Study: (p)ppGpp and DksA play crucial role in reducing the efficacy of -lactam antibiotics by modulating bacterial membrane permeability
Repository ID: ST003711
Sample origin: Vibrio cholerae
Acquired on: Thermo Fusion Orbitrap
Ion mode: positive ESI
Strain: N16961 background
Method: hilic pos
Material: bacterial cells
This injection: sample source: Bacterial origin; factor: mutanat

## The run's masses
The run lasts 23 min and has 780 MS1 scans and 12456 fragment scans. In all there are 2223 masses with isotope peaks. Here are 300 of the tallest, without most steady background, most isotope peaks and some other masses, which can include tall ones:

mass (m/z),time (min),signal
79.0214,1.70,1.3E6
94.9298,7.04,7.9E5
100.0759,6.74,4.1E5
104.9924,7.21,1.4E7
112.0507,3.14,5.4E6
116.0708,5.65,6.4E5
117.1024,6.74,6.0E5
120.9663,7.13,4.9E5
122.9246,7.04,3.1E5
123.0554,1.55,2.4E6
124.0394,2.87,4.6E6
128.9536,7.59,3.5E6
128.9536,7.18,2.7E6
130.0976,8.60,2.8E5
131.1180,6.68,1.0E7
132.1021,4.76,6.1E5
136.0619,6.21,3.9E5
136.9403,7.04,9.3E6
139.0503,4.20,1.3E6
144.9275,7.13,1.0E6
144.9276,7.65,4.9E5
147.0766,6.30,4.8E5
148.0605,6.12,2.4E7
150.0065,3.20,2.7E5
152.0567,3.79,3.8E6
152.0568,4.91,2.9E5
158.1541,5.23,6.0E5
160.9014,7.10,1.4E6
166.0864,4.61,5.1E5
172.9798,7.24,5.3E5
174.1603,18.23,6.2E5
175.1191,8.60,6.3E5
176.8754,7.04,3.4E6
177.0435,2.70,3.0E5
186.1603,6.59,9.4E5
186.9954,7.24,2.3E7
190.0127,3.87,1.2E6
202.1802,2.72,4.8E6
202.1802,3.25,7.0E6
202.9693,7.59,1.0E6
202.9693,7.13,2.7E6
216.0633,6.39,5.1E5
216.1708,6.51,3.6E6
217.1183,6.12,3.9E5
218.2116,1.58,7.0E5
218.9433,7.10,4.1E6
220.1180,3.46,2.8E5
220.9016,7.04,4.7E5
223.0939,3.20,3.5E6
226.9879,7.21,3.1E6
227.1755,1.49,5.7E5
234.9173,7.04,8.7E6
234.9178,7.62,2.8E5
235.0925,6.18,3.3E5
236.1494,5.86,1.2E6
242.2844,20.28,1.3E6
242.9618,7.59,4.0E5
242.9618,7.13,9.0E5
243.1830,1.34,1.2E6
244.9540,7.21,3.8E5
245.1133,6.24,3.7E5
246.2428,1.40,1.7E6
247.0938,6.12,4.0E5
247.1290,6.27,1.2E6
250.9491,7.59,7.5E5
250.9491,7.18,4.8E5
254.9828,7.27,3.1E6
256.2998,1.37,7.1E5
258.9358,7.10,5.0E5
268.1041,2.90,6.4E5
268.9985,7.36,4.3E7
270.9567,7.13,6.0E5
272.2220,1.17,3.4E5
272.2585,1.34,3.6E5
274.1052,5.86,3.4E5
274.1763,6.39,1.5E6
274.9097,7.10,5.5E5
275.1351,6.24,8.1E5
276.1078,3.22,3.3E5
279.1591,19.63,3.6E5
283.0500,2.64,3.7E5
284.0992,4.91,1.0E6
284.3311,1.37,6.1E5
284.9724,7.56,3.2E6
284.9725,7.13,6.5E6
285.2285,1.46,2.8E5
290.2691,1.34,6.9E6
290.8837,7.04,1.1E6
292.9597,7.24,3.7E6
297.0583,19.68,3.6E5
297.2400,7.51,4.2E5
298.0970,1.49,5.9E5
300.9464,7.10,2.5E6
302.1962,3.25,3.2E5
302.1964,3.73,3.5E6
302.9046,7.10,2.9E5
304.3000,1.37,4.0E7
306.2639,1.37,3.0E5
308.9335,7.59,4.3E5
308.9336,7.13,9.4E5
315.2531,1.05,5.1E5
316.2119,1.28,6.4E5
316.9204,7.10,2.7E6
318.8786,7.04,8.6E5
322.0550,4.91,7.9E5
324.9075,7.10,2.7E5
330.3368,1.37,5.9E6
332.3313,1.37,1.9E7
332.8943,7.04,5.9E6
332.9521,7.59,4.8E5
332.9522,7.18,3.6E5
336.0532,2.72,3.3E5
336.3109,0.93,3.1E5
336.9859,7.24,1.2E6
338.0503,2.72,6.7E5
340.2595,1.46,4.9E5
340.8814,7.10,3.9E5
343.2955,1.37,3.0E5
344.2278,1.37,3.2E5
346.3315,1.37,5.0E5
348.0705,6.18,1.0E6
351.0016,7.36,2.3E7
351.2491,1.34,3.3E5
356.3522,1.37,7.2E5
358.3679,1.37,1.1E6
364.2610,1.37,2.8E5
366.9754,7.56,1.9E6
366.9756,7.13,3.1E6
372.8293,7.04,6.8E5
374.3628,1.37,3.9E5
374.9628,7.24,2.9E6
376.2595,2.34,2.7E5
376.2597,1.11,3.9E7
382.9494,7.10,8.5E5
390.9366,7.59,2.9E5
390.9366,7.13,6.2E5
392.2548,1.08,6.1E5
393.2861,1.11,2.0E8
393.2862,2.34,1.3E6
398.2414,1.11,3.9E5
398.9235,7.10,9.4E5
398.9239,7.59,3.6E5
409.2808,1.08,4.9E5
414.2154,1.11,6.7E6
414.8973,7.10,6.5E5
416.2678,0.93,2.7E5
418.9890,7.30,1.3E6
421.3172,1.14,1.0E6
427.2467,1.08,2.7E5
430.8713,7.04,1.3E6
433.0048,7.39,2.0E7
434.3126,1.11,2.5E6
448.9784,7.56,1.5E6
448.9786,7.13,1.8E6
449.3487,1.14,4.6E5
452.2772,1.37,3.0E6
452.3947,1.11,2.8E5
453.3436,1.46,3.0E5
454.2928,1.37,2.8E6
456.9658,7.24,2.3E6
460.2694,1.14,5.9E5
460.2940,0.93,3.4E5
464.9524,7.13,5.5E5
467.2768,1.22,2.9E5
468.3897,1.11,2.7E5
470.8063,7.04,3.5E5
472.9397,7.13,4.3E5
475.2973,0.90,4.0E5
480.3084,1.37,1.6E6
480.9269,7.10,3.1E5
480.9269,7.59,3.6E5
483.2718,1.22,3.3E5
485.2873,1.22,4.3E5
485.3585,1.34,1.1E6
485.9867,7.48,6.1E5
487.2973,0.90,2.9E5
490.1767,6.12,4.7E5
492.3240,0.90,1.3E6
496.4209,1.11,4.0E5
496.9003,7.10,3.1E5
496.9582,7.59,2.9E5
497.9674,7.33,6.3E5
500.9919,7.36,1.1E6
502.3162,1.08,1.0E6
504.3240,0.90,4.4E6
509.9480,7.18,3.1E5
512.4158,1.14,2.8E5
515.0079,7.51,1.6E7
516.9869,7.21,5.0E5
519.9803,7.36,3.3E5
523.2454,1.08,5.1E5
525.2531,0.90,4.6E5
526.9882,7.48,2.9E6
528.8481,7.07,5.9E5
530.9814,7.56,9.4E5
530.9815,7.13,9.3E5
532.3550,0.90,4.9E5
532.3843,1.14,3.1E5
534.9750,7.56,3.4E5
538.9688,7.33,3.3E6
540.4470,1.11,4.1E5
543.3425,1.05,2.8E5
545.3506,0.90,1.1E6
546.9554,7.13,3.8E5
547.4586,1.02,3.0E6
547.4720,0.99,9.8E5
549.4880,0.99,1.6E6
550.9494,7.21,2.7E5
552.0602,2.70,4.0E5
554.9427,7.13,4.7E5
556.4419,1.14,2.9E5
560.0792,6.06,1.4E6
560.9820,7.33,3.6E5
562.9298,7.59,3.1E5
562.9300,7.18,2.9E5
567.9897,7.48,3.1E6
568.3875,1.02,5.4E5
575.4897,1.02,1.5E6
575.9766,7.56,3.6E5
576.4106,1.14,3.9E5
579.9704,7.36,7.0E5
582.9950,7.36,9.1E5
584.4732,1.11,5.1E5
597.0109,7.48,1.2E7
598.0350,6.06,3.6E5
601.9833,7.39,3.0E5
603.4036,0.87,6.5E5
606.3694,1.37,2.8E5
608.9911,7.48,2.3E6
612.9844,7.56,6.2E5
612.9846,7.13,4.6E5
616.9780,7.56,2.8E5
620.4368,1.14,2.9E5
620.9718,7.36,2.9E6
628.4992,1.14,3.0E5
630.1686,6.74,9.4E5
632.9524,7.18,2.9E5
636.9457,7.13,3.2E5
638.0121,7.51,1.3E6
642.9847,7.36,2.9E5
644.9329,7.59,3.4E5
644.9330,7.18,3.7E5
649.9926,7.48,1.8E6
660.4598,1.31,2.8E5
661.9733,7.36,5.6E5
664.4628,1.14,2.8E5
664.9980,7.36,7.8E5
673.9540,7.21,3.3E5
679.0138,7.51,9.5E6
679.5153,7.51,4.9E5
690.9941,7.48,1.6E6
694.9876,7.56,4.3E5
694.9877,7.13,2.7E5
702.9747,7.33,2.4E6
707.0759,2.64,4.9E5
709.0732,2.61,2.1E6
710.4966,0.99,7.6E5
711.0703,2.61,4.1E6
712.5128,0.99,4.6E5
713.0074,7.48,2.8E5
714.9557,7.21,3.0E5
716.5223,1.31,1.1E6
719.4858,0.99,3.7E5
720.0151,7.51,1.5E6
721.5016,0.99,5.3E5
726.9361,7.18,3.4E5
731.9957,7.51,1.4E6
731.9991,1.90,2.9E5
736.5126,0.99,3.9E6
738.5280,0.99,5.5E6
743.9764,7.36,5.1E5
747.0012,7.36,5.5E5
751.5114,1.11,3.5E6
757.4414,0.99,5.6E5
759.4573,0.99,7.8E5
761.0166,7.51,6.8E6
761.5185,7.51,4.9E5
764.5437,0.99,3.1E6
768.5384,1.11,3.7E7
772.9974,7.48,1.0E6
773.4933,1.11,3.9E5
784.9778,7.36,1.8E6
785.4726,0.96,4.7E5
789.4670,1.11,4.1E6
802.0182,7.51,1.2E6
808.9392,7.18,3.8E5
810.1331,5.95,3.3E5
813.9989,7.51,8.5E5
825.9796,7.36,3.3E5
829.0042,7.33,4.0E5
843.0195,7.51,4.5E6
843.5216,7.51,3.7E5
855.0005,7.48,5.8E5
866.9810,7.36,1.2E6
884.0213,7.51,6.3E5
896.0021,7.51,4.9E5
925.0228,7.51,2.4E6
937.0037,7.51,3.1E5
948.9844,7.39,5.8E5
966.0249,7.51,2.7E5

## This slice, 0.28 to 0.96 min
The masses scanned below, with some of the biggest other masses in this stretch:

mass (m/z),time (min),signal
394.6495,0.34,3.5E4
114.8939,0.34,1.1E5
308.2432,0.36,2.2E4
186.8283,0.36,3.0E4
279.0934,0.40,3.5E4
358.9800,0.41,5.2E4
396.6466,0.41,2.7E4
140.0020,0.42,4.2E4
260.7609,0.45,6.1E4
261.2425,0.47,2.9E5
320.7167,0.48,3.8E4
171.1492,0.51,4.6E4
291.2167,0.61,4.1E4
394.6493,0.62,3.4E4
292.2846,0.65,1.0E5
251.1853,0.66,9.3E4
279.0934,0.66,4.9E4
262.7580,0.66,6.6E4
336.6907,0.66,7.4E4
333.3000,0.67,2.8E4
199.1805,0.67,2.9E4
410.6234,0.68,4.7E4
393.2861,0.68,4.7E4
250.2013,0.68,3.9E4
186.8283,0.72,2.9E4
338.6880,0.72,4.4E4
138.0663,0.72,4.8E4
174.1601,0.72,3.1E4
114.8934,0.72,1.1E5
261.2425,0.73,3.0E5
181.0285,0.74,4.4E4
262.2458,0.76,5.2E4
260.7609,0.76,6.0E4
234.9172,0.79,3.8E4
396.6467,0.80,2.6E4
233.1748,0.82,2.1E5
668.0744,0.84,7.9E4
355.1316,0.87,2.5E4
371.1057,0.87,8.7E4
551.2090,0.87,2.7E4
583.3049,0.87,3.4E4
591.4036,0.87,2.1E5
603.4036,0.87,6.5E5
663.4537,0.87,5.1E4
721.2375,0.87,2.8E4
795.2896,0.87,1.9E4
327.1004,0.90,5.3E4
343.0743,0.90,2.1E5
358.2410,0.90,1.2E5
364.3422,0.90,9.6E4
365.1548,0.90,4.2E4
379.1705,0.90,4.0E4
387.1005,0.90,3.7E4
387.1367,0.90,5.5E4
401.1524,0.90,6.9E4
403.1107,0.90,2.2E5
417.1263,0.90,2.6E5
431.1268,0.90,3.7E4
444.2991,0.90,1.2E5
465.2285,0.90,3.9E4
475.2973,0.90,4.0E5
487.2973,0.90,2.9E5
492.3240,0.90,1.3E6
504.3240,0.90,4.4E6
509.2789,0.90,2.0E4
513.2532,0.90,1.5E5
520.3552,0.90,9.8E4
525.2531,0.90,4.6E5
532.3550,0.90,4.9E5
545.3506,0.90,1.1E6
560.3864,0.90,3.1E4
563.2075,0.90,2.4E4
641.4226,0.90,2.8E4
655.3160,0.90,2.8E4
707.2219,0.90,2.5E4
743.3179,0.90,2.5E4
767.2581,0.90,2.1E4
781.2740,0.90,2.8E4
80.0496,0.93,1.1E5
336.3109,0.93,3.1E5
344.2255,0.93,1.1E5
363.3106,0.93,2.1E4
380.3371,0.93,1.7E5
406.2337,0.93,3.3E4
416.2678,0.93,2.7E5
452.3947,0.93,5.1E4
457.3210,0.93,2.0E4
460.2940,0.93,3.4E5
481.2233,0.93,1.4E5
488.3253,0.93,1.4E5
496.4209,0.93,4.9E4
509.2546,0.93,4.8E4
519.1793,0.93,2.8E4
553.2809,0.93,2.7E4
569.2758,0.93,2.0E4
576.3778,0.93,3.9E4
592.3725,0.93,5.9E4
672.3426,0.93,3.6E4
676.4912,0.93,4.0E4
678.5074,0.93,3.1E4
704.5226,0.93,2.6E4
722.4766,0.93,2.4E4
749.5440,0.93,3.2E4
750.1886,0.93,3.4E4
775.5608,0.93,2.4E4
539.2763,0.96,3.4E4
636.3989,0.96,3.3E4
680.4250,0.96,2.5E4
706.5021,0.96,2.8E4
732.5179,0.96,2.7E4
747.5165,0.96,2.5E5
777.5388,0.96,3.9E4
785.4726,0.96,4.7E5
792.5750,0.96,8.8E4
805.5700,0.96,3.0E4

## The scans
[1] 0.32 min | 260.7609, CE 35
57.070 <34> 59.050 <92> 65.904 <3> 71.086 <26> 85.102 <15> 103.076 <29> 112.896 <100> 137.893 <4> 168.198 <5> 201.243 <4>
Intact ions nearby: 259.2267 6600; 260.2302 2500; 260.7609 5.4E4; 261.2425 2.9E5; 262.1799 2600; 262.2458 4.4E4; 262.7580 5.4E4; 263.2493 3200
No confident formula. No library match. The spectrum may be mixed.

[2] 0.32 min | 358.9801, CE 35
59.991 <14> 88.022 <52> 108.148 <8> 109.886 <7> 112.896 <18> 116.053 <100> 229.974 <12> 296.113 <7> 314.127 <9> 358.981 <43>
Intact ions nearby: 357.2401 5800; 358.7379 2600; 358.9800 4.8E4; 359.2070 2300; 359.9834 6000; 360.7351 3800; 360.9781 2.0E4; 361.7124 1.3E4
Reads as aluminium adduct ion (AlC15H8O7S+).

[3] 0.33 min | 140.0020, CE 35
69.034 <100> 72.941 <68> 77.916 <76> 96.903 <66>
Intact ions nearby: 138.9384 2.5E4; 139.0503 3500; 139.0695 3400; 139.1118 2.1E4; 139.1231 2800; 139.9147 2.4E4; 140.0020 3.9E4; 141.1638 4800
Reads as inorganic or metal-containing ion.

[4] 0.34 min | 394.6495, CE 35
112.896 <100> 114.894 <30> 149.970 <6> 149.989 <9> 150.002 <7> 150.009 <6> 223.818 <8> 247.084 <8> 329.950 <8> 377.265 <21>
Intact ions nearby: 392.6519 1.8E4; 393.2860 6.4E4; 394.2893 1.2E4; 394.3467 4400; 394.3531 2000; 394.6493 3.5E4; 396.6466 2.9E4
Reads as inorganic or metal-containing ion. A better scan would help confirm this.

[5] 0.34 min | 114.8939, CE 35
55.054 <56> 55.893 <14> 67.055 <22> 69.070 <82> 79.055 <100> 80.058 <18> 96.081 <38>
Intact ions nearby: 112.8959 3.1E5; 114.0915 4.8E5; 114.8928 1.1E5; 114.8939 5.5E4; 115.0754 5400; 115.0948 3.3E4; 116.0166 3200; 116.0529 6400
No confident formula. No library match.

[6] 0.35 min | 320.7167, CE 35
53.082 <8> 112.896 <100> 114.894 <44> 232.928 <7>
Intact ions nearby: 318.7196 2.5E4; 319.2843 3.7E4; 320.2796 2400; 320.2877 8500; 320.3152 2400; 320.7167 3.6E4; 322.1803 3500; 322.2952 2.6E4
Reads as inorganic or metal-containing ion.

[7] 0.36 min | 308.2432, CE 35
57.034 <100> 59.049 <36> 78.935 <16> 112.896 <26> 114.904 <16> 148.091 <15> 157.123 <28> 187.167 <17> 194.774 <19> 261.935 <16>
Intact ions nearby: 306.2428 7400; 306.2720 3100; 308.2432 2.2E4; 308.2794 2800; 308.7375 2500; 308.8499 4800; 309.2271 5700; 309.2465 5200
Ion formula probably C15H34NO5+. A better scan would help confirm this.
Peak assignments:
  157.123: C9H17O2+
  59.049: C3H7O+
  57.034: C3H5O+

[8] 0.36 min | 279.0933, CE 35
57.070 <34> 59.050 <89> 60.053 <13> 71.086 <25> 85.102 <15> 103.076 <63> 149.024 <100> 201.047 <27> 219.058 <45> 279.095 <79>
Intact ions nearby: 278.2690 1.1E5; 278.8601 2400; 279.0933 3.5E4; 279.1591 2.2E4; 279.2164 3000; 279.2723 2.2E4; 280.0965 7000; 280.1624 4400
Ion formula probably C18H16OP+. The spectrum may be mixed.

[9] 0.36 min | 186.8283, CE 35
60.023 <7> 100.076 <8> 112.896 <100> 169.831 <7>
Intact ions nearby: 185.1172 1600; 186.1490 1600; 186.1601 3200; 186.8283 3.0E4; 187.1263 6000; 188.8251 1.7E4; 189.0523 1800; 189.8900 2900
Reads as inorganic or metal-containing ion.

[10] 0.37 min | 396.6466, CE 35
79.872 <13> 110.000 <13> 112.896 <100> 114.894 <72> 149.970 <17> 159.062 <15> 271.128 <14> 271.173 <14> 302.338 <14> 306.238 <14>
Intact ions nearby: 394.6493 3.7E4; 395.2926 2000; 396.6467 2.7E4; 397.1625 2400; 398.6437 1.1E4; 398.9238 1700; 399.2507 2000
Reads as inorganic or metal-containing ion.

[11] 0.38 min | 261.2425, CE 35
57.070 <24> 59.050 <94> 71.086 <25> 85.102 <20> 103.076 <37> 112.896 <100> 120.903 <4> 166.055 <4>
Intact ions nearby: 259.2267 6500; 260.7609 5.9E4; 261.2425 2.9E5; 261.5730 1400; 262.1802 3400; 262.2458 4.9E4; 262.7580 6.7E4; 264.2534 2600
C15H33O3+; most likely C15H32O3 as [M+H]+. No structure assigned.
Peak assignments:
  103.076: C5H11O2+
  85.102: C6H13+
  71.086: C5H11+
  59.050: C3H7O+
  57.070: C4H9+
Chance of each structure for C15H32O3 [M+H]+:
  1-[2-(2-methoxyethoxy)ethoxy]decane, CCCCCCCCCCOCCOCCOC 0.45
  something else 0.55

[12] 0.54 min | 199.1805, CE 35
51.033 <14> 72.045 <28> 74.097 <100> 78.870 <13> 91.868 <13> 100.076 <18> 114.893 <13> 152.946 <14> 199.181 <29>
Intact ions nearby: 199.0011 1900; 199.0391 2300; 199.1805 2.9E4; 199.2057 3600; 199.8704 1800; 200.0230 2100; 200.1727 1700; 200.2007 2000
C11H23N2O+; most likely C11H22N2O as [M+H]+. No structure assigned.
Peak assignments:
  199.181: C11H23N2O+ precursor
  100.076: C5H10NO+ loss of C6H13N
  74.097: C4H12N+
  72.045: C3H6NO+
Chance of each structure for C11H22N2O [M+H]+:
  3-cyclohexyl-1,1-diethylurea, CCN(CC)C(=O)NC1CCCCC1 0.20
  something else 0.80

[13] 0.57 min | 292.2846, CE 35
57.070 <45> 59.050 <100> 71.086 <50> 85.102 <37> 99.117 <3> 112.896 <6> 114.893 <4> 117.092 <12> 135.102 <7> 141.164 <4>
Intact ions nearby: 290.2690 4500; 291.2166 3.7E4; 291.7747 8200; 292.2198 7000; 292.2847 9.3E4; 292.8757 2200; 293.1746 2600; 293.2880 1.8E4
C16H38NO3+; most likely C16H34O3 as [M+NH4]+. No structure assigned.
Peak assignments:
  135.102: C6H15O3+
  117.092: C6H13O2+
  85.102: C6H13+
  71.086: C5H11+
  59.050: C3H7O+
  57.070: C4H9+

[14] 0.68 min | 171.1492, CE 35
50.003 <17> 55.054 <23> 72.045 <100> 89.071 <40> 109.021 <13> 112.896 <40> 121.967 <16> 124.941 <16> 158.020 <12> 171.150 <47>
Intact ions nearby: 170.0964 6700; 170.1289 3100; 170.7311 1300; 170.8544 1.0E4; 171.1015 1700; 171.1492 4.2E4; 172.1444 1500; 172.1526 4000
C9H19N2O+; most likely C9H18N2O as [M+H]+. No structure assigned.
Peak assignments:
  171.150: C9H19N2O+ precursor
  89.071: C3H9N2O+ loss of C6H10
  72.045: C3H6NO+ loss of C6H13N
  55.054: C4H7+
  50.003: C3N+
Chance of each structure for C9H18N2O [M+H]+:
  3-Cyclohexyl-1,1-dimethylurea, CN(C)C(=O)NC1CCCCC1 0.19
  something else 0.81

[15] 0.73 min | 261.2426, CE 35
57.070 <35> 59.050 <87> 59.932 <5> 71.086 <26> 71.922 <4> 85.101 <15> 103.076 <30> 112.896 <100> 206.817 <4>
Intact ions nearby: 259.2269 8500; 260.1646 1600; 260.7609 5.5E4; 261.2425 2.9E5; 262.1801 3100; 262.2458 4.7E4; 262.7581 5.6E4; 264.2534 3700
C15H33O3+; most likely C15H32O3 as [M+H]+. No structure assigned. Class: Organooxygen compounds.
Peak assignments:
  103.076: C5H11O2+
  85.101: C6H13+
  71.086: C5H11+
  59.050: C3H7O+
  57.070: C4H9+
Chance of each structure for C15H32O3 [M+H]+:
  1-[2-(2-methoxyethoxy)ethoxy]decane, CCCCCCCCCCOCCOCCOC 0.45
  something else 0.55

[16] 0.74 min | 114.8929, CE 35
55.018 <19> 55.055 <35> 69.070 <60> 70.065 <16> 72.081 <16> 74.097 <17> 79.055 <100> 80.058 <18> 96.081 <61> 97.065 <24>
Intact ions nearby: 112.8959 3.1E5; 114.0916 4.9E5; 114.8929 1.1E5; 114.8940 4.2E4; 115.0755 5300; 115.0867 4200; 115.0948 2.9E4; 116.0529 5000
No confident formula. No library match.

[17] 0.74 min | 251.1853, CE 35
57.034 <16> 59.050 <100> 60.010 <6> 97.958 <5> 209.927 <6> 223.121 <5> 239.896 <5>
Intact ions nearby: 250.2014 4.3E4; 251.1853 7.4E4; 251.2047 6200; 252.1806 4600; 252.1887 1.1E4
[M+H]+ of C12H26O5; best candidate, uncertain: Tetrapropylene glycol, CC(O)COC(C)COC(C)COC(C)CO.
Peak assignments:
  59.050: C3H7O+
  57.034: C3H5O+
Chance of each structure for C12H26O5 [M+H]+:
  Tetrapropylene glycol, CC(O)COC(C)COC(C)COC(C)CO 0.65
  CC(O)COC(C)COCC(C)OCC(C)O 0.05
  something else 0.30

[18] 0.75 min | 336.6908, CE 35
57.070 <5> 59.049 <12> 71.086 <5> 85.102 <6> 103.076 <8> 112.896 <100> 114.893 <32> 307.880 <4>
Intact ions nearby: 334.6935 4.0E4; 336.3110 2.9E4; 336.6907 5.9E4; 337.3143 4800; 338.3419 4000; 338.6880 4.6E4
Reads as inorganic or metal-containing ion.

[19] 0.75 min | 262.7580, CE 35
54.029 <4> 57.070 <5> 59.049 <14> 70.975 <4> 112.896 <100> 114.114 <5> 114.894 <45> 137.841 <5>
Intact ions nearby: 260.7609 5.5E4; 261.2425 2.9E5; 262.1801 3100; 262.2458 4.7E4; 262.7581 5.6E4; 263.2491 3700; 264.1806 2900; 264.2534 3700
No confident formula. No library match.

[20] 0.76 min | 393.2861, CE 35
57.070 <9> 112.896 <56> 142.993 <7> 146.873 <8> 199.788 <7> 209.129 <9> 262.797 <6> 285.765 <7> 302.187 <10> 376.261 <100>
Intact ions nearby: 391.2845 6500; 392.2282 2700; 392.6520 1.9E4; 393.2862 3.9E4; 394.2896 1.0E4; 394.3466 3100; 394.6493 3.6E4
Ion formula probably C21H37N4O3+. A better scan would help confirm this.
Peak assignments:
  376.261: C21H34N3O3+ loss of NH3
  209.129: C11H17N2O2+
  57.070: C4H9+

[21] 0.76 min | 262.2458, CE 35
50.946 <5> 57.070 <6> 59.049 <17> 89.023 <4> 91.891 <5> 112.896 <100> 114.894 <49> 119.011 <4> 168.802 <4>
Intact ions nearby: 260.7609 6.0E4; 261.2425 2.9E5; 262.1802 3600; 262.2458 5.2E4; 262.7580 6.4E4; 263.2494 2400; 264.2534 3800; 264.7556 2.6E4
The ion is C15H33O3+. What was isolated is the M+1 isotope of that ion. The spectrum may be mixed.

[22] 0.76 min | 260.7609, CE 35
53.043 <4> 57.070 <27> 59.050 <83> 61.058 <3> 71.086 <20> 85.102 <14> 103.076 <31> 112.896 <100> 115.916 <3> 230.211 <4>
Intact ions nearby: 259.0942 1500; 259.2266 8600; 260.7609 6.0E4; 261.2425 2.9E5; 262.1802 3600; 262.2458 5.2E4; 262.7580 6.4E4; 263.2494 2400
No confident formula. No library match. The spectrum may be mixed.

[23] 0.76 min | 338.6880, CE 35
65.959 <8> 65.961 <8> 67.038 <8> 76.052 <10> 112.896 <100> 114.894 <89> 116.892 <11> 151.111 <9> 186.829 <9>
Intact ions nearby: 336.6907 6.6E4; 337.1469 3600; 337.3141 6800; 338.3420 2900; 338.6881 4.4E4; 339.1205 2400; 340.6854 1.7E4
Reads as inorganic or metal-containing ion. A better scan would help confirm this.

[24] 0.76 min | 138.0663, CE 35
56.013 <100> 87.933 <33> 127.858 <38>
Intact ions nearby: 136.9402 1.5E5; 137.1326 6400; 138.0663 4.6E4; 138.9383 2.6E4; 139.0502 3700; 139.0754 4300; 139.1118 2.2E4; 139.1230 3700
The ion is C6H8N3O+.
Peak assignments:
  56.013: C2H2NO+ loss of C4H6N2

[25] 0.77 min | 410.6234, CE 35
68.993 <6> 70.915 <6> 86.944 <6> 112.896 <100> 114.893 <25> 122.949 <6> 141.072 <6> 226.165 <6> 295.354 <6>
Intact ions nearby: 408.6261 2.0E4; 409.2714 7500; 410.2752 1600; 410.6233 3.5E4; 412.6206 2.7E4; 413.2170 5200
Reads as inorganic or metal-containing ion.

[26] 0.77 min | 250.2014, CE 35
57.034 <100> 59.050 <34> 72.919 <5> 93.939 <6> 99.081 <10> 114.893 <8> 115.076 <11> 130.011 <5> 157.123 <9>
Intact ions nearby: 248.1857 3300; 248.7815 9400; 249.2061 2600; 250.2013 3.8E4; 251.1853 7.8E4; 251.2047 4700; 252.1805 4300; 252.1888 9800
Ion formula probably C12H28NO4+.
Peak assignments:
  157.123: C9H17O2+
  115.076: C6H11O2+
  99.081: C6H11O+
  59.050: C3H7O+
  57.034: C3H5O+
Chance of each structure for C12H24O4 [M+NH4]+:
  C=CCOCC(C)OCC(C)OCC(C)O 0.31
  2-[2-(2-prop-2-enoxypropoxy)propoxy]propan-1-ol, C=CCOC(C)COC(C)COC(C)CO 0.05
  something else 0.64

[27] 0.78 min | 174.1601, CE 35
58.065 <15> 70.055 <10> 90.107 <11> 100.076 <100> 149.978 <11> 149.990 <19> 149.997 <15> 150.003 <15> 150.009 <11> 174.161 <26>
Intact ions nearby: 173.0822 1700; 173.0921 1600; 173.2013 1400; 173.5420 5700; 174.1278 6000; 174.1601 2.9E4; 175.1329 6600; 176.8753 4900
C8H20N3O+; most likely C8H19N3O as [M+H]+. No structure assigned.
Peak assignments:
  174.161: C8H20N3O+ precursor
  100.076: C5H10NO+ loss of C3H10N2
  58.065: C3H8N+
Chance of each structure for C8H19N3O [M+H]+:
  N-[3-(3-aminopropylamino)propyl]acetamide, CC(=O)NCCCNCCCN 0.17
  something else 0.83

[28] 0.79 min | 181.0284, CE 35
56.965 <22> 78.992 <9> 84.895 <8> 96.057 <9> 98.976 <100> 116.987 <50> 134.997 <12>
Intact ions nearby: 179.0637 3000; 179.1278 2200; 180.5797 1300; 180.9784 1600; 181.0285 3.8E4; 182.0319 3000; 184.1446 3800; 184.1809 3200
Reads as inorganic or metal-containing ion.

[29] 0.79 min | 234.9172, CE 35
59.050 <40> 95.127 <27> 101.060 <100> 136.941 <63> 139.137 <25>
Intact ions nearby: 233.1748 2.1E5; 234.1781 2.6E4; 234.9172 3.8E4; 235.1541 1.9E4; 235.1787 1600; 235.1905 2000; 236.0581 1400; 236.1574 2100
Precursor loses H3PO4 to 136.941. No confident formula. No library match. The spectrum may be mixed.

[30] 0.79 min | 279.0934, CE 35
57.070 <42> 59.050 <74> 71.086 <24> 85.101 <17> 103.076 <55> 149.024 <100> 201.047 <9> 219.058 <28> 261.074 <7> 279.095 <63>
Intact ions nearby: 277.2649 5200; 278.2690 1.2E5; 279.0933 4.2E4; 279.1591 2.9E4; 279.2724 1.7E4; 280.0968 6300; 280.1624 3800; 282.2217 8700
Ion formula probably C18H16OP+. The spectrum may be mixed.

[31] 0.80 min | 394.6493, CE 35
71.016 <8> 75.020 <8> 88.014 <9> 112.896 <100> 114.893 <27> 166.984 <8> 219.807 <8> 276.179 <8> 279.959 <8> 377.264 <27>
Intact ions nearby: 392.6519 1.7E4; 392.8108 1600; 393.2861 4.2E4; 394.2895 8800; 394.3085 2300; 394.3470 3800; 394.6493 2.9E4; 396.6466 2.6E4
Reads as inorganic or metal-containing ion. A better scan would help confirm this.

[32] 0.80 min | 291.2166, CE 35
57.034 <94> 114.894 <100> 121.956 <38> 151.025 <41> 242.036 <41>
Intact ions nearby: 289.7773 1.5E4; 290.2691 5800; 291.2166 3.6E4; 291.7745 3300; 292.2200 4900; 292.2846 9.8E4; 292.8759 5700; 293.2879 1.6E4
Ion formula probably C15H31O5+. Much of the strong signal is not assigned to this ion.

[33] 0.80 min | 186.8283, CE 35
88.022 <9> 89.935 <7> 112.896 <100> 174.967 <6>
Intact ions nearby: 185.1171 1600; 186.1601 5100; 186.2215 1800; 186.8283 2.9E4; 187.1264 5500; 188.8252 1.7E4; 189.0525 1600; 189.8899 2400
Reads as inorganic or metal-containing ion.

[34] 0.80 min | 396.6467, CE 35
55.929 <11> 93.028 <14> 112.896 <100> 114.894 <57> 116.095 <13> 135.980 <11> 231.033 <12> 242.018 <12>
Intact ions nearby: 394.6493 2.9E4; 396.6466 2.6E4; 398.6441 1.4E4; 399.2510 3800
Reads as inorganic or metal-containing ion.

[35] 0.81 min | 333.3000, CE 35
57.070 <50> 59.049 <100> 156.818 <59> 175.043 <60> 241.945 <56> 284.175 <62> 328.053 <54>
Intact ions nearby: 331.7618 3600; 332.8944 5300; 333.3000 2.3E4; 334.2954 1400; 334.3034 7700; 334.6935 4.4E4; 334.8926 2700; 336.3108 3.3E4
Ion formula probably C19H41O4+. A better scan would help confirm this. Much of the strong signal is not assigned to this ion.

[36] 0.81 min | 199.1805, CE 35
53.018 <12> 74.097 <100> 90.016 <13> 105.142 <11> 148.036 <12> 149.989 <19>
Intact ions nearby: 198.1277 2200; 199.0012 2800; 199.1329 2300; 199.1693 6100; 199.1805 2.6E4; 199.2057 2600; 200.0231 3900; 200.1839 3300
Ion formula probably C11H23N2O+.
Peak assignments:
  74.097: C4H12N+
Chance of each structure for C11H22N2O [M+H]+:
  1-butyl-3-cyclohexylurea, CCCCNC(=O)NC1CCCCC1 0.11
  something else 0.89

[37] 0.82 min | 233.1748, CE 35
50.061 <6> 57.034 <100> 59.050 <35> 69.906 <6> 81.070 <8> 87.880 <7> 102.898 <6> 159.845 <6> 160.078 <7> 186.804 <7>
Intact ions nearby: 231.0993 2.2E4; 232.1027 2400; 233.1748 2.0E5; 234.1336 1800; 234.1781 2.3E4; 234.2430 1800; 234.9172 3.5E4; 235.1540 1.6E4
The ion is C12H25O4+. A better scan would help confirm this.
Peak assignments:
  81.070: C6H9+
  59.050: C3H7O+
  57.034: C3H5O+

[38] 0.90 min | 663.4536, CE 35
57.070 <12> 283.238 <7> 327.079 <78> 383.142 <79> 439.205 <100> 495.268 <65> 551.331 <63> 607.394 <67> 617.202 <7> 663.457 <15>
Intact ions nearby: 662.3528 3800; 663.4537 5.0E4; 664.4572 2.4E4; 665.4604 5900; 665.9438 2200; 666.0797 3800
The ion is C42H64O4P+. Class: Organic phosphoric acids and derivatives.
Peak assignments:
  663.457: C42H64O4P+ precursor
  607.394: C38H56O4P+ loss of C4H8
  551.331: C34H48O4P+
  495.268: C30H40O4P+
  439.205: C26H32O4P+
  383.142: C22H24O4P+
  327.079: C18H16O4P+
  57.070: C4H9+

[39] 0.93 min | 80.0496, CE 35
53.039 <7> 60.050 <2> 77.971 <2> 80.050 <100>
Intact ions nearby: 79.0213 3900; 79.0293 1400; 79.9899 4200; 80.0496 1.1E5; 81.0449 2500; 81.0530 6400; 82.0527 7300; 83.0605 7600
The ion is C5H6N+.
Peak assignments:
  80.050: C5H6N+ precursor
  53.039: C4H5+ loss of HCN

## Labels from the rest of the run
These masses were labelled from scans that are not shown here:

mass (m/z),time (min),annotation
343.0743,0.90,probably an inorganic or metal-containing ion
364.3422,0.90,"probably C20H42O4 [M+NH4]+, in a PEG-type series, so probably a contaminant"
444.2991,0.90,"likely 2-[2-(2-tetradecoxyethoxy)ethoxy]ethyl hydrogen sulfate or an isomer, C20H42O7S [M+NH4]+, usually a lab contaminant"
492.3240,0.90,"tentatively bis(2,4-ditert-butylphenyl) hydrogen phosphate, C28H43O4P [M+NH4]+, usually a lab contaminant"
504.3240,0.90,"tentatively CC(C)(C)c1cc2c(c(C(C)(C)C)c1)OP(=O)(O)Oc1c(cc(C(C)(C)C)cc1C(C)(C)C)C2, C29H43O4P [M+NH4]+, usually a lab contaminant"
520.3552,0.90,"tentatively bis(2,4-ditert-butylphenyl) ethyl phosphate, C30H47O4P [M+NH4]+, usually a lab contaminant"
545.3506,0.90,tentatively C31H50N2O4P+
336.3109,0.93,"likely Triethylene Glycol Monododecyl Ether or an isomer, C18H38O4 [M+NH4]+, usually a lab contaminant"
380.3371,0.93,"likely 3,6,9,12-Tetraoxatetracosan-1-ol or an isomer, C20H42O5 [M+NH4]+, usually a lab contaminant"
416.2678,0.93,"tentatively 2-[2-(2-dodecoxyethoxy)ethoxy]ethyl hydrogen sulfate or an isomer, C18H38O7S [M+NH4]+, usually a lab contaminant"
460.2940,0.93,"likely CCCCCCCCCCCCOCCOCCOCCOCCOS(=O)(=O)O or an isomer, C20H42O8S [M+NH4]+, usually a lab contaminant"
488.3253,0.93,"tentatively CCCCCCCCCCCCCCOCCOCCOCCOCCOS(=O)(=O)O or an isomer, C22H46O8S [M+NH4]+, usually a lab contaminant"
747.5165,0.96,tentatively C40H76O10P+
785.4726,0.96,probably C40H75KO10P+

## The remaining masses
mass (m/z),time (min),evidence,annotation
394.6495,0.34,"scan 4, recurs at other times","probably an inorganic or metal-containing ion (perhaps background, or a peak's tail)"
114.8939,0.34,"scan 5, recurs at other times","unknown (perhaps background, or a peak's tail)"
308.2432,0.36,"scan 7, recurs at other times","tentatively C15H34NO5+ (perhaps background, or a peak's tail)"
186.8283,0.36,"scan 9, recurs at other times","probably an inorganic or metal-containing ion (perhaps background, or a peak's tail)"
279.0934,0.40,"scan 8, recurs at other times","tentatively C18H16OP+ (the spectrum may be mixed) (perhaps background, or a peak's tail)"
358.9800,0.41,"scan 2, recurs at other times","probably an aluminium adduct ion (perhaps background, or a peak's tail)"
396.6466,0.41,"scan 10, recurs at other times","probably an inorganic or metal-containing ion (perhaps background, or a peak's tail)"
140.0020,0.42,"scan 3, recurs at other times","probably an inorganic or metal-containing ion (perhaps background, or a peak's tail)"
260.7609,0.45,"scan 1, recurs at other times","unknown (perhaps background, or a peak's tail)"
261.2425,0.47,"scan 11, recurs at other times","probably C15H32O3 [M+H]+ (perhaps background, or a peak's tail)"
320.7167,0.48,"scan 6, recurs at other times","probably an inorganic or metal-containing ion (perhaps background, or a peak's tail)"
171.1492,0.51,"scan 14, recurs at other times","probably C9H18N2O [M+H]+ (perhaps background, or a peak's tail)"
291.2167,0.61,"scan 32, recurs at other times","tentatively C15H31O5+ (the spectrum may be mixed) (perhaps background, or a peak's tail)"
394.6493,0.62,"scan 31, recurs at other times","probably an inorganic or metal-containing ion (perhaps background, or a peak's tail)"
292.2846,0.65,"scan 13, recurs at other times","probably C16H34O3 [M+NH4]+ (perhaps background, or a peak's tail)"
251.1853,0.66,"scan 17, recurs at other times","tentatively Tetrapropylene glycol, C12H26O5 [M+H]+, usually a lab contaminant (perhaps background, or a peak's tail)"
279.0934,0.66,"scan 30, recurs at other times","tentatively C18H16OP+ (the spectrum may be mixed) (perhaps background, or a peak's tail)"
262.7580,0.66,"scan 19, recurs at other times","unknown (perhaps background, or a peak's tail)"
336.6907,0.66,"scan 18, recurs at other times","probably an inorganic or metal-containing ion (perhaps background, or a peak's tail)"
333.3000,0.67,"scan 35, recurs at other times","tentatively C19H41O4+ (the spectrum may be mixed) (perhaps background, or a peak's tail)"
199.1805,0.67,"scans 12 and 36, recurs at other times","probably C11H22N2O [M+H]+ (perhaps background, or a peak's tail)"
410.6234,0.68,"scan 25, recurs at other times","probably an inorganic or metal-containing ion (perhaps background, or a peak's tail)"
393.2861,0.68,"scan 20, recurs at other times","tentatively C21H37N4O3+ (perhaps background, or a peak's tail)"
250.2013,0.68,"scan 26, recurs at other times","tentatively C12H28NO4+ (perhaps background, or a peak's tail)"
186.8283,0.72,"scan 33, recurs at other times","probably an inorganic or metal-containing ion (perhaps background, or a peak's tail)"
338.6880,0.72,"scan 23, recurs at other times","probably an inorganic or metal-containing ion (perhaps background, or a peak's tail)"
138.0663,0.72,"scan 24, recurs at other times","C6H8N3O+ (perhaps background, or a peak's tail)"
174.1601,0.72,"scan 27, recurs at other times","probably C8H19N3O [M+H]+ (perhaps background, or a peak's tail)"
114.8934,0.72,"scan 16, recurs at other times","unknown (perhaps background, or a peak's tail)"
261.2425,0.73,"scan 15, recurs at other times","probably C15H32O3 [M+H]+ (perhaps background, or a peak's tail)"
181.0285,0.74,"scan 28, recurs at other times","probably an inorganic or metal-containing ion (perhaps background, or a peak's tail)"
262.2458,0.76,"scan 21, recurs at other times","perhaps an isotope peak of C15H33O3+ (perhaps background, or a peak's tail)"
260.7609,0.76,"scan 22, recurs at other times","unknown (perhaps background, or a peak's tail)"
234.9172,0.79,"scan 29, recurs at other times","unknown (perhaps background, or a peak's tail)"
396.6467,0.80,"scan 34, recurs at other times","probably an inorganic or metal-containing ion (perhaps background, or a peak's tail)"
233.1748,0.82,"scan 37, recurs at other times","probably C12H25O4+ (perhaps background, or a peak's tail)"
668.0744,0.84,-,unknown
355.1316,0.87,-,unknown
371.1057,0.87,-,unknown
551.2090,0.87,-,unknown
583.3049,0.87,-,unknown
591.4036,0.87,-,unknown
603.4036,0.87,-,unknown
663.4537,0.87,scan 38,C42H64O4P+
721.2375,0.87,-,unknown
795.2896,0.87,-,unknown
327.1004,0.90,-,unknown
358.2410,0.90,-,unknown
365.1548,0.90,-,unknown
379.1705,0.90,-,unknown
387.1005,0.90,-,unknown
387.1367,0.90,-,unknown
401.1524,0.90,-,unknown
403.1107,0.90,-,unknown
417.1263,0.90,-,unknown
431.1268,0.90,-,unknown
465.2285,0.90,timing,"probably [M+K]+ of the molecule that gives 444.2991 (C20H42O7S), usually a lab contaminant"
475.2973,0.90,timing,"probably [M+H]+ of the molecule that gives 492.3240 (C28H43O4P), usually a lab contaminant"
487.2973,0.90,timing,"probably [M+H]+ of the molecule that gives 504.3240 (C29H43O4P), usually a lab contaminant"
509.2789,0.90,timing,"probably [M+Na]+ of the molecule that gives 504.3240 (C29H43O4P), usually a lab contaminant"
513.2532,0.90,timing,"probably [M+K]+ of the molecule that gives 492.3240 (C28H43O4P), usually a lab contaminant"
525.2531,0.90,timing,"probably [M+K]+ of the molecule that gives 504.3240 (C29H43O4P), usually a lab contaminant"
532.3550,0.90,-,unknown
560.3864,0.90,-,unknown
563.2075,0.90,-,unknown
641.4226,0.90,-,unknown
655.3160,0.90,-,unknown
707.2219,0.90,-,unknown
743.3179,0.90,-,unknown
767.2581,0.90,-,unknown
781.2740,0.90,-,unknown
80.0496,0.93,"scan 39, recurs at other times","C5H6N+ (perhaps background, or a peak's tail)"
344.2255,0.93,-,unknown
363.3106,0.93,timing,"probably [M+H]+ of the molecule that gives 380.3371 (likely 3,6,9,12-Tetraoxatetracosan-1-ol or an isomer), usually a lab contaminant"
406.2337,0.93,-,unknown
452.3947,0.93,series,"likely a PEG-type polymer or detergent, in a series with steps of C2H4O"
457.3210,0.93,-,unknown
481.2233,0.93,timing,"probably [M+K]+ of the molecule that gives 460.2940 (likely CCCCCCCCCCCCOCCOCCOCCOCCOS(=O)(=O)O or an isomer), usually a lab contaminant"
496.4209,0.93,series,"likely a PEG-type polymer or detergent, in a series with steps of C2H4O"
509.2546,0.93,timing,"probably [M+K]+ of the molecule that gives 488.3253 (tentatively CCCCCCCCCCCCCCOCCOCCOCCOCCOS(=O)(=O)O or an isomer), usually a lab contaminant"
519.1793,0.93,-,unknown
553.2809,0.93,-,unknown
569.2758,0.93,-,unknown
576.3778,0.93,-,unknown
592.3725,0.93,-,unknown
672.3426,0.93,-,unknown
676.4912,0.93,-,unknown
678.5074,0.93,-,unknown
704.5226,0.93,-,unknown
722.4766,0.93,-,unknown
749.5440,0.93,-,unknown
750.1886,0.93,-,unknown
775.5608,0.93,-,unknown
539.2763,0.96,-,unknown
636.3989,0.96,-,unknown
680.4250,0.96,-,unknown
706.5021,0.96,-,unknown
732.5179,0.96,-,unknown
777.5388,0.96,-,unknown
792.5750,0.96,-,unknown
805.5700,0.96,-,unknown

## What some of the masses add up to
- At 0.90 min, 2 masses probably come from one molecule, likely 2-[2-(2-tetradecoxyethoxy)ethoxy]ethyl hydrogen sulfate or an isomer (C20H42O7S), usually a lab contaminant: 444.2991 [M+NH4]+ and 465.2285 [M+K]+.
- At 0.90 min, 4 masses probably come from one molecule, tentatively CC(C)(C)c1cc2c(c(C(C)(C)C)c1)OP(=O)(O)Oc1c(cc(C(C)(C)C)cc1C(C)(C)C)C2 (C29H43O4P), usually a lab contaminant: 504.3240 [M+NH4]+, 487.2973 [M+H]+, 509.2789 [M+Na]+ and 525.2531 [M+K]+.
- At 0.90 min, 3 masses probably come from one molecule, tentatively bis(2,4-ditert-butylphenyl) hydrogen phosphate (C28H43O4P), usually a lab contaminant: 492.3240 [M+NH4]+, 475.2973 [M+H]+ and 513.2532 [M+K]+.
- At 0.93 min, 2 masses probably come from one molecule, likely CCCCCCCCCCCCOCCOCCOCCOCCOS(=O)(=O)O or an isomer (C20H42O8S), usually a lab contaminant: 460.2940 [M+NH4]+ and 481.2233 [M+K]+.
- At 0.93 min, 2 masses probably come from one molecule, likely 3,6,9,12-Tetraoxatetracosan-1-ol or an isomer (C20H42O5), usually a lab contaminant: 380.3371 [M+NH4]+ and 363.3106 [M+H]+.
- At 0.93 min, 2 masses probably come from one molecule, tentatively CCCCCCCCCCCCCCOCCOCCOCCOCCOS(=O)(=O)O or an isomer (C22H46O8S), usually a lab contaminant: 488.3253 [M+NH4]+ and 509.2546 [M+K]+.